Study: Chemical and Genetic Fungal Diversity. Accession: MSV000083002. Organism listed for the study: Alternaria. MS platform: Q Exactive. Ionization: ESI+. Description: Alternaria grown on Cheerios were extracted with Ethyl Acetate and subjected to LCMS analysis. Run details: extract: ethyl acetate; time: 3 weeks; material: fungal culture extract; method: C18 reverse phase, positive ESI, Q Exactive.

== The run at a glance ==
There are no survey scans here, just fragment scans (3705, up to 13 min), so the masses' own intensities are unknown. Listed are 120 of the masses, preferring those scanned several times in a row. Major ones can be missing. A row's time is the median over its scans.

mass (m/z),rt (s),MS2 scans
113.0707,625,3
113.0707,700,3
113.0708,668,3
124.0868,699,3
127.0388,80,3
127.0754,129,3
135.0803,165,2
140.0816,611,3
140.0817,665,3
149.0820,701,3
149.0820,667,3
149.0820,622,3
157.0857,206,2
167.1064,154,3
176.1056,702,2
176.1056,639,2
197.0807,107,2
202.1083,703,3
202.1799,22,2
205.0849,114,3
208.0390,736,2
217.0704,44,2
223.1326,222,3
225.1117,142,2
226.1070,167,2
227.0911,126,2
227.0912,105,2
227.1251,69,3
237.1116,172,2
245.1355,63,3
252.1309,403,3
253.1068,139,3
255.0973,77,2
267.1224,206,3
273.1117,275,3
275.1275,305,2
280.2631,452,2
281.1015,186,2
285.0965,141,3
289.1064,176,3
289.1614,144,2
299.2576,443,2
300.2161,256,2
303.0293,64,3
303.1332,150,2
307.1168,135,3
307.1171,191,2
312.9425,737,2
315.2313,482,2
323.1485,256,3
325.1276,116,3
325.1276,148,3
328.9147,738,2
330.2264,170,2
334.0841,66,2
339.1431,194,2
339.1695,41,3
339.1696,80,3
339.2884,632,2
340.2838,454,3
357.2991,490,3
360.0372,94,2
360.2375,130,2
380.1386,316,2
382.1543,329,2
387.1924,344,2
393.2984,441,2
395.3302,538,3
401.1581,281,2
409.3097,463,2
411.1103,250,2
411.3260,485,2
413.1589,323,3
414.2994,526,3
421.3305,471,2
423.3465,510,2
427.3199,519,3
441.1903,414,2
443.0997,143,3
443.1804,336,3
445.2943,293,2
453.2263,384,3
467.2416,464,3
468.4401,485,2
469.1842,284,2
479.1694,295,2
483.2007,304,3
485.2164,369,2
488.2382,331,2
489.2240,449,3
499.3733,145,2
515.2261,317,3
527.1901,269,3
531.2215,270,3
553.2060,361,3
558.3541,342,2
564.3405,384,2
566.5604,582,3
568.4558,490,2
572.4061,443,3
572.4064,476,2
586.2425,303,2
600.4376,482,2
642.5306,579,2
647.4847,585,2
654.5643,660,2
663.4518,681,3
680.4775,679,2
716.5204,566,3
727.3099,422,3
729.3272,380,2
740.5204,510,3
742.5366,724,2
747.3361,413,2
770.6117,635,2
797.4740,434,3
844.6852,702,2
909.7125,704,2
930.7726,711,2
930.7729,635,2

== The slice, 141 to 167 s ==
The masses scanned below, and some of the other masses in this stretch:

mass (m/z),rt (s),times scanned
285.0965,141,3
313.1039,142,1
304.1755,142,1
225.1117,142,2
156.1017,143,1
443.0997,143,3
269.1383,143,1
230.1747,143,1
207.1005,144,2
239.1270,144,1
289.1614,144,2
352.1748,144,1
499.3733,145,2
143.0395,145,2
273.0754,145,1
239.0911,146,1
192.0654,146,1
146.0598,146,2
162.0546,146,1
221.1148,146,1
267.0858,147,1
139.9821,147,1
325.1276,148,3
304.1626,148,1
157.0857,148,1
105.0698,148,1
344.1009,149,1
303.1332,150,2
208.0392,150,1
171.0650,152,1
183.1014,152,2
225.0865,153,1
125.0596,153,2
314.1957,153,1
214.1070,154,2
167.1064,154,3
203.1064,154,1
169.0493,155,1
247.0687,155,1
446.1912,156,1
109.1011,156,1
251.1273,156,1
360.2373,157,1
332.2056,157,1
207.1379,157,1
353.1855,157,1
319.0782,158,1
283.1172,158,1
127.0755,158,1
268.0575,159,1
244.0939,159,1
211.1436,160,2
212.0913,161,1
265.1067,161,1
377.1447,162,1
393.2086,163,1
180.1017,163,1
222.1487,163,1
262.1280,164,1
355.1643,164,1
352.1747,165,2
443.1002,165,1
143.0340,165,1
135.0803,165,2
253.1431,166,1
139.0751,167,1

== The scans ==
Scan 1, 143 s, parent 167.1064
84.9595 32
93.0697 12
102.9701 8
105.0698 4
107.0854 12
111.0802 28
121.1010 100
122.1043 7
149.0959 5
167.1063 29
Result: Mass differences fit CH2O2 to 121.1010, C2H4O2 to 107.0854. Fragments: 121.1010 C9H13+, 111.0802 C7H11O+, 107.0854 C8H11+. Likely formula C10H14O2 ([M+H]+, ion C10H15O2+). Estimated probability 0.84.

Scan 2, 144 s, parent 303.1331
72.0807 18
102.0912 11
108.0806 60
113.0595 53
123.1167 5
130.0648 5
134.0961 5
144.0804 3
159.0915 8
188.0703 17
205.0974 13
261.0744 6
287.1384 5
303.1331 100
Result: Peaks explained: 113.0595 C6H9O2+, 108.0806 C7H10N+, 72.0807 C4H10N+. Ion formula probably C16H19N2O4+. Estimated probability 0.82.

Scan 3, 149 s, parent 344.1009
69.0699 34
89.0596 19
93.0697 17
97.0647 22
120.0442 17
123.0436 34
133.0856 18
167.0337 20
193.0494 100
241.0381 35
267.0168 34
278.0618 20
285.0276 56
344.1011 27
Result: Mass differences fit C3H9N to 285.0276. By mass alone: 133.0856 C6H13O3+, 123.0436 C7H7O2+, 97.0647 C6H9O+, 89.0596 C4H9O2+, 69.0699 C5H9+. Often a marker: 133.0856 (polyethylene glycol unit), 89.0596 (polyethylene glycol unit); isomers are possible.

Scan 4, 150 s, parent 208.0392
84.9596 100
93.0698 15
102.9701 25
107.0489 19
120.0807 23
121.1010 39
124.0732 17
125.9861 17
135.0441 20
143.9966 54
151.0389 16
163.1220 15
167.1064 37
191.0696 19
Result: Likely calcium adduct ion: CaC7H10N3O2+. A better scan would help confirm this. Estimated probability 0.79.

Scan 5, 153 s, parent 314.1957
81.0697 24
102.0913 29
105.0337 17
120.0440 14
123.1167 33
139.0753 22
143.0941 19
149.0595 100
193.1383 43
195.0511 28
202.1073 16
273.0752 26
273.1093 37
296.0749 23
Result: Fragment formulas: 149.0595 C9H9O2+, 123.1167 C9H15+, 81.0697 C6H9+. Ion formula probably C16H28NO5+. Estimated probability 0.79.

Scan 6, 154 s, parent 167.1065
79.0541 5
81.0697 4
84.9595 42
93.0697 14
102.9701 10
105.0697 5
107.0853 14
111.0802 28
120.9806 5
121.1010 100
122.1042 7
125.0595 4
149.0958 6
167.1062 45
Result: Assigned ions: 121.1010 C9H13+, 111.0802 C7H11O+, 107.0853 C8H11+. Ion formula C10H15O2+; adduct and structure open. Estimated probability 1.00.

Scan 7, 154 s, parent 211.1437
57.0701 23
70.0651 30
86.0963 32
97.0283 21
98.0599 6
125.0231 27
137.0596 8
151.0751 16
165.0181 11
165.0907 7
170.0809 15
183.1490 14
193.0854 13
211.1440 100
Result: Assigned ions: 86.0963 C5H12N+, 70.0651 C4H8N+, 57.0701 C4H9+. Likely formula C11H18N2O2 ([M+H]+, ion C11H19N2O2+). Estimated probability 0.91.
Candidates for C11H18N2O2 [M+H]+, with the chance of each:
  Cyclo(proline-leucine), CC(C)CC1NC(=O)C2CCCN2C1=O 0.28
  CC(C)CC1C(=O)NC2CCCN2C1=O 0.04
  none of these 0.68

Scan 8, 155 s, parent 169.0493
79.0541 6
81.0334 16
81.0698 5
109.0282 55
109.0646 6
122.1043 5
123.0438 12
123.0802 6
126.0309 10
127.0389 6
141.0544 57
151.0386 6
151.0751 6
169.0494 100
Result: Fragments: 141.0544 C7H9O3+, 109.0282 C6H5O2+. Ion formula C8H9O4+; adduct and structure open. Estimated probability 1.00.

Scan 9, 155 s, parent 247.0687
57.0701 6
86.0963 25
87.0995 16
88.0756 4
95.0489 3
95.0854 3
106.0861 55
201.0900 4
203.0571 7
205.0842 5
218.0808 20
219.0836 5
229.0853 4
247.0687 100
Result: Ion formula C10H12N2NaO4+; adduct and structure open. Another ion of the same compound would help confirm this.

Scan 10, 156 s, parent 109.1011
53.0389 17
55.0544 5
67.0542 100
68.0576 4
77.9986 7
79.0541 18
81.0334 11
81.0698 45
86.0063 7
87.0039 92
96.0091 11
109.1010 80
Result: Fragment formulas: 81.0698 C6H9+, 67.0542 C5H7+. Ion formula C8H13+; adduct and structure open. Estimated probability 1.00.

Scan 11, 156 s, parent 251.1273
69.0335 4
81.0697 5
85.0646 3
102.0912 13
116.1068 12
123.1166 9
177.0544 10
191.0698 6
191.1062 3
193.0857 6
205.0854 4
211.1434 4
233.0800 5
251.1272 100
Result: Mass differences fit C2H6O to 205.0854, C2H4O2 to 191.1062. By mass alone: 123.1166 C9H15+, 116.1068 C6H14NO+, 102.0912 C5H12NO+, 81.0697 C6H9+, 69.0335 C4H5O+.

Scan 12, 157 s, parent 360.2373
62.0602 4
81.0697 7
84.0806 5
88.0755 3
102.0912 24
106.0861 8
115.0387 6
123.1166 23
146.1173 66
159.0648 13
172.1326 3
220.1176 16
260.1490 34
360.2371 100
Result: Likely formula C18H33NO6 ([M+H]+, ion C18H34NO6+). Estimated probability 0.98. Likely class: Fatty Acyls.
Candidates for C18H33NO6 [M+H]+, with the chance of each:
  COC(=O)CCC(=O)OCCOCCN1C(C)(C)CC(O)CC1(C)C (in silico) 0.13
  COC(=O)CCC(=O)OC1CC(C)(C)N(OCC(C)(C)O)C(C)(C)C1 0.07
  none of these 0.80

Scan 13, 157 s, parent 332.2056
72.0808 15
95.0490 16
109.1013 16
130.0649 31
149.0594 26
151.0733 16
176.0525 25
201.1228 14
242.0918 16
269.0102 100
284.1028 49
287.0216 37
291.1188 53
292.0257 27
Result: Ion formula probably C16H30NO6+. A better scan would help confirm this. Some main peaks are unassigned, so the spectrum may be mixed.

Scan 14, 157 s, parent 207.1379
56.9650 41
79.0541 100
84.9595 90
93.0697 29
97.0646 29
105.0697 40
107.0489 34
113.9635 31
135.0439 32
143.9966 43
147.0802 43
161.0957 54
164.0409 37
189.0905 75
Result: Mass differences fit C2H6O to 161.0957. By mass alone: 107.0489 C7H7O+, 105.0697 C8H9+, 97.0646 C6H9O+, 93.0697 C7H9+, 79.0541 C6H7+.

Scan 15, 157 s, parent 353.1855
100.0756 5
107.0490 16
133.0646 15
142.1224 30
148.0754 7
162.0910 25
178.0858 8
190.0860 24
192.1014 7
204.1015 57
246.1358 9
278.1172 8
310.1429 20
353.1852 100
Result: Fragment formulas: 310.1429 C19H20NO3+, 204.1015 C12H14NO2+, 190.0860 C11H12NO2+, 162.0910 C10H12NO+, 142.1224 C8H16NO+, 107.0490 C7H7O+. Likely formula C21H24N2O3 ([M+H]+, ion C21H25N2O3+). Estimated probability 0.85.

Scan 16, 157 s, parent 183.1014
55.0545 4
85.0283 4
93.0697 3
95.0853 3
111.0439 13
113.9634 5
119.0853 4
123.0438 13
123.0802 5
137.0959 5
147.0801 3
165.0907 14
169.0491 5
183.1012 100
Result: Ion formula C10H15O3+; adduct and structure open. Estimated probability 1.00.

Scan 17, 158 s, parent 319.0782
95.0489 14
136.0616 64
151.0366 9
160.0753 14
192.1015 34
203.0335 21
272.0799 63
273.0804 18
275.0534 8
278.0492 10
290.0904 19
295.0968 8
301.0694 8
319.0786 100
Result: By mass alone: 136.0616 C5H6N5+, 95.0489 C6H7O+. Often a marker: 136.0616 (protonated adenine); isomers are possible.

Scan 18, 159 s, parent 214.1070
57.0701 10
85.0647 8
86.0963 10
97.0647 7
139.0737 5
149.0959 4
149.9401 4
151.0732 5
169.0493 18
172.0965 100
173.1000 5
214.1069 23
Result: Assigned ions: 172.0965 C8H14NO3+, 169.0493 C8H9O4+, 86.0963 C5H12N+. Ion formula C10H16NO4+; adduct and structure open. Estimated probability 1.00.

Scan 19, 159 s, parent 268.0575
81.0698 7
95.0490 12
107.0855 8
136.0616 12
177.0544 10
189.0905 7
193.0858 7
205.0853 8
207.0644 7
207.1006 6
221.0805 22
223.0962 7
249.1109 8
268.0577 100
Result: Ion formula probably C10H15KNO5+. Another ion of the same compound would help confirm this. Estimated probability 0.54.

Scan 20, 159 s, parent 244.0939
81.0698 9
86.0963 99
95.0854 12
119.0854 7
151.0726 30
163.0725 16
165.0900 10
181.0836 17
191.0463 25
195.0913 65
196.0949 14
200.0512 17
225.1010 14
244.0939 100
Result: Fragments: 163.0725 C8H12NaO2+, 151.0726 C7H12NaO2+, 95.0854 C7H11+, 86.0963 C5H12N+. Ion formula probably C12H15NNaO3+. Estimated probability 0.63.

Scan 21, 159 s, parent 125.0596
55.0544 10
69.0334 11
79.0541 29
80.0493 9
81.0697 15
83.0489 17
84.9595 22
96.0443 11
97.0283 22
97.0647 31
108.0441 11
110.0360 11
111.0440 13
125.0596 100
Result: Mass differences fit CO to 97.0647, C2H4 to 97.0283, C2H2O to 83.0489, CH2O2 to 79.0541. Fragment formulas: 97.0647 C6H9O+, 79.0541 C6H7+. Likely formula C7H8O2 ([M+H]+, ion C7H9O2+). Estimated probability 0.76.
Candidates for C7H8O2 [M+H]+, with the chance of each:
  Methylhydroquinone, Cc1cc(O)ccc1O 0.05
  Gastrodigenin, OCc1ccc(O)cc1 0.04
  3-hydroxybenzyl alcohol, OCc1cccc(O)c1 0.04
  none of these 0.87

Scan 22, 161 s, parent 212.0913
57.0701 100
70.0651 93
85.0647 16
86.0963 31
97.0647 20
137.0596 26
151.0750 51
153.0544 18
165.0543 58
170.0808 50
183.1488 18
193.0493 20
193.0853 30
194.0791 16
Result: Mass differences fit C2H2O to 170.0808, C2H5NO2 to 137.0596. Likely formula C10H13NO4 ([M+H]+, ion C10H14NO4+). A better scan would help confirm this. Estimated probability 0.78.

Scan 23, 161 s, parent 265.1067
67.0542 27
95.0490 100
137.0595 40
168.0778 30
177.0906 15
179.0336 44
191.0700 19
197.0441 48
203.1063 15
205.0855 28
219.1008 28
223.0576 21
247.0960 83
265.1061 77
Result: Fragments: 247.0960 C14H15O4+, 197.0441 C9H9O5+, 95.0490 C6H7O+. Ion formula C14H17O5+; adduct and structure open. Estimated probability 1.00.

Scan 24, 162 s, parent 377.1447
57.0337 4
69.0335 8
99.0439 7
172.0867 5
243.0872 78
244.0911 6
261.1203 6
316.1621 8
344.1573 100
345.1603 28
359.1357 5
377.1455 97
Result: Ion formula C17H21N4O6+; adduct and structure open.

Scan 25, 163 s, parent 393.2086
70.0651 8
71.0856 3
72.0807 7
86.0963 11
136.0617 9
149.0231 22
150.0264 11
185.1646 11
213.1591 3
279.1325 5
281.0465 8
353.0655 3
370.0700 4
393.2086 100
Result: By mass alone: 136.0617 C5H6N5+, 86.0963 C5H12N+, 72.0807 C4H10N+, 71.0856 C5H11+, 70.0651 C4H8N+. Often a marker: 136.0617 (protonated adenine), 86.0963 (leucine or isoleucine immonium), 70.0651 (proline immonium); isomers are possible.

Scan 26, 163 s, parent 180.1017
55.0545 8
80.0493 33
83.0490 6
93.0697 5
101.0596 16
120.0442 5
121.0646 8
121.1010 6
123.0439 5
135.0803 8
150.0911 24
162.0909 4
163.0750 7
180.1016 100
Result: Fragment formulas: 150.0911 C9H12NO+, 80.0493 C5H6N+. Ion formula C10H14NO2+; adduct and structure open. Estimated probability 0.99.

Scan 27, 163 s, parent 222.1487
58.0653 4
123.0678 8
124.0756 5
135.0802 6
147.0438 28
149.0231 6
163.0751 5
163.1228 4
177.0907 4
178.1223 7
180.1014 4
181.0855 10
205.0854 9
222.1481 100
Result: Mass differences fit C3H6 to 180.1014, C2H7N to 177.0907, C3H9N to 163.0751. Ion formula C13H20NO2+; adduct and structure open. A better scan would help confirm this. Estimated probability 0.92.

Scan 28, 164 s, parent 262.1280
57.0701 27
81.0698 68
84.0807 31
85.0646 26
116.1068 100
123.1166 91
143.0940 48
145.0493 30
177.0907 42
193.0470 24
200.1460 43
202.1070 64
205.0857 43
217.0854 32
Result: Mass differences fit C2H4O2 to 202.1070. Assigned ions: 123.1166 C9H15+, 84.0807 C5H10N+, 81.0698 C6H9+, 57.0701 C4H9+. Likely formula C12H15N5O2 ([M+H]+, ion C12H16N5O2+).

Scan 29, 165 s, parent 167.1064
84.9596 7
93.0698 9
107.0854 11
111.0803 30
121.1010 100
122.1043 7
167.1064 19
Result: Peaks explained: 121.1010 C9H13+, 111.0803 C7H11O+, 107.0854 C8H11+, 93.0698 C7H9+. Ion formula C10H15O2+; adduct and structure open. May be an in-source fragment. Estimated probability 1.00.

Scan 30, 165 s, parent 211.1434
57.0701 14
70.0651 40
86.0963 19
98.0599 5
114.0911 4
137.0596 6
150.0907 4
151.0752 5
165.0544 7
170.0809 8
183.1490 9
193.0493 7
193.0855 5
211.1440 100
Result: Mass differences fit CO to 183.1490. Peaks explained: 86.0963 C5H12N+, 70.0651 C4H8N+, 57.0701 C4H9+. Likely Cyclo(proline-leucine), CC(C)CC1NC(=O)C2CCCN2C1=O or a close isomer (C11H18N2O2, [M+H]+). Estimated probability 0.77. Likely class: Carboxylic acids and derivatives.

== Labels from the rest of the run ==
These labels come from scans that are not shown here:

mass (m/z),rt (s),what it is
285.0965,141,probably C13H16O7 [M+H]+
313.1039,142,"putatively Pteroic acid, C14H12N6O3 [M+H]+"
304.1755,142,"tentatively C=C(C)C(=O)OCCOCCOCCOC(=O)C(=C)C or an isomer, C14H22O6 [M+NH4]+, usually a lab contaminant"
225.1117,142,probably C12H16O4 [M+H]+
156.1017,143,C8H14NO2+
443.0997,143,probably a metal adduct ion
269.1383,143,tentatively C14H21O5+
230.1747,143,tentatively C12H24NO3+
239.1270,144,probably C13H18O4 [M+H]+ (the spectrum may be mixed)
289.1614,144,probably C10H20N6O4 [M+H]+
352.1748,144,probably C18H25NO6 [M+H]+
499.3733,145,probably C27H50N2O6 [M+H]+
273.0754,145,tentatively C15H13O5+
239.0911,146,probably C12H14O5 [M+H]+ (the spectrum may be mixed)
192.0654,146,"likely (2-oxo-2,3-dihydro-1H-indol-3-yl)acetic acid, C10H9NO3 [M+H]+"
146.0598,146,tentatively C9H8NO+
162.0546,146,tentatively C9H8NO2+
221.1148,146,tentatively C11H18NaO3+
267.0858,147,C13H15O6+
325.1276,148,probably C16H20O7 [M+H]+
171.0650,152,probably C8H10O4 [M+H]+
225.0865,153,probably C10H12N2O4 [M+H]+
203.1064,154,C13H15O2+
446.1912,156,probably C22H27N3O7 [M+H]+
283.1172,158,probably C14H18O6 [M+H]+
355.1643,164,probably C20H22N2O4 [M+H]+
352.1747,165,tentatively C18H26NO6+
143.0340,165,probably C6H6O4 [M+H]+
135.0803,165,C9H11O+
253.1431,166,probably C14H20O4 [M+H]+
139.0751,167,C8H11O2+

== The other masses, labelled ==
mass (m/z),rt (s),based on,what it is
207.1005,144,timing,probably [M+H-H2O]+ of the molecule that gives 225.1117 (C12H16O4)
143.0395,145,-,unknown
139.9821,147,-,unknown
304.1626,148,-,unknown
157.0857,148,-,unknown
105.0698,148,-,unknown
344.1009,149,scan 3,unknown
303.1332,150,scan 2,tentatively C16H19N2O4+
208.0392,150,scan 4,probably a calcium adduct ion
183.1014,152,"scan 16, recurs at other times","C10H15O3+ (perhaps background, or a peak's tail)"
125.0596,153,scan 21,probably C7H8O2 [M+H]+
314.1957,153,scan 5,tentatively C16H28NO5+
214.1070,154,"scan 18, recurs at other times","C10H16NO4+ (perhaps background, or a peak's tail)"
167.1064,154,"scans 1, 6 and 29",probably C10H14O2 [M+H]+
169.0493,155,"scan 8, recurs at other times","C8H9O4+ (perhaps background, or a peak's tail)"
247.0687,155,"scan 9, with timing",probably [M+Na]+ of the molecule that gives 225.0865 (C10H12N2O4)
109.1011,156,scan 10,C8H13+
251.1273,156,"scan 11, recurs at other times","unknown (perhaps background, or a peak's tail)"
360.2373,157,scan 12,probably C18H33NO6 [M+H]+
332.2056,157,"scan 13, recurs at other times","tentatively C16H30NO6+ (the spectrum may be mixed) (perhaps background, or a peak's tail)"
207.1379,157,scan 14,unknown
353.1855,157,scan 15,probably C21H24N2O3 [M+H]+
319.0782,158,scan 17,unknown
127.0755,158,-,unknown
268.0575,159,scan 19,tentatively C10H15KNO5+
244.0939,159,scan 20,tentatively C12H15NNaO3+
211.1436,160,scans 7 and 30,"likely Cyclo(proline-leucine) or an isomer, C11H18N2O2 [M+H]+"
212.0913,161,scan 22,probably C10H13NO4 [M+H]+
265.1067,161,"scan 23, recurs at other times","C14H17O5+ (perhaps background, or a peak's tail)"
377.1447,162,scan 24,probably C17H21N4O6+
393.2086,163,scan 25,unknown
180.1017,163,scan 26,C10H14NO2+
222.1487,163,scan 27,probably C13H20NO2+
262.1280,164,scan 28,probably C12H15N5O2 [M+H]+
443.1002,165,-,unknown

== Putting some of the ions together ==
- At 142 s, 2 masses probably come from one molecule, C12H16O4: 225.1117 [M+H]+ and 207.1005 [M+H-H2O]+.
- At 153 s, 2 masses probably come from one molecule, C10H12N2O4: 225.0865 [M+H]+ and 247.0687 [M+Na]+.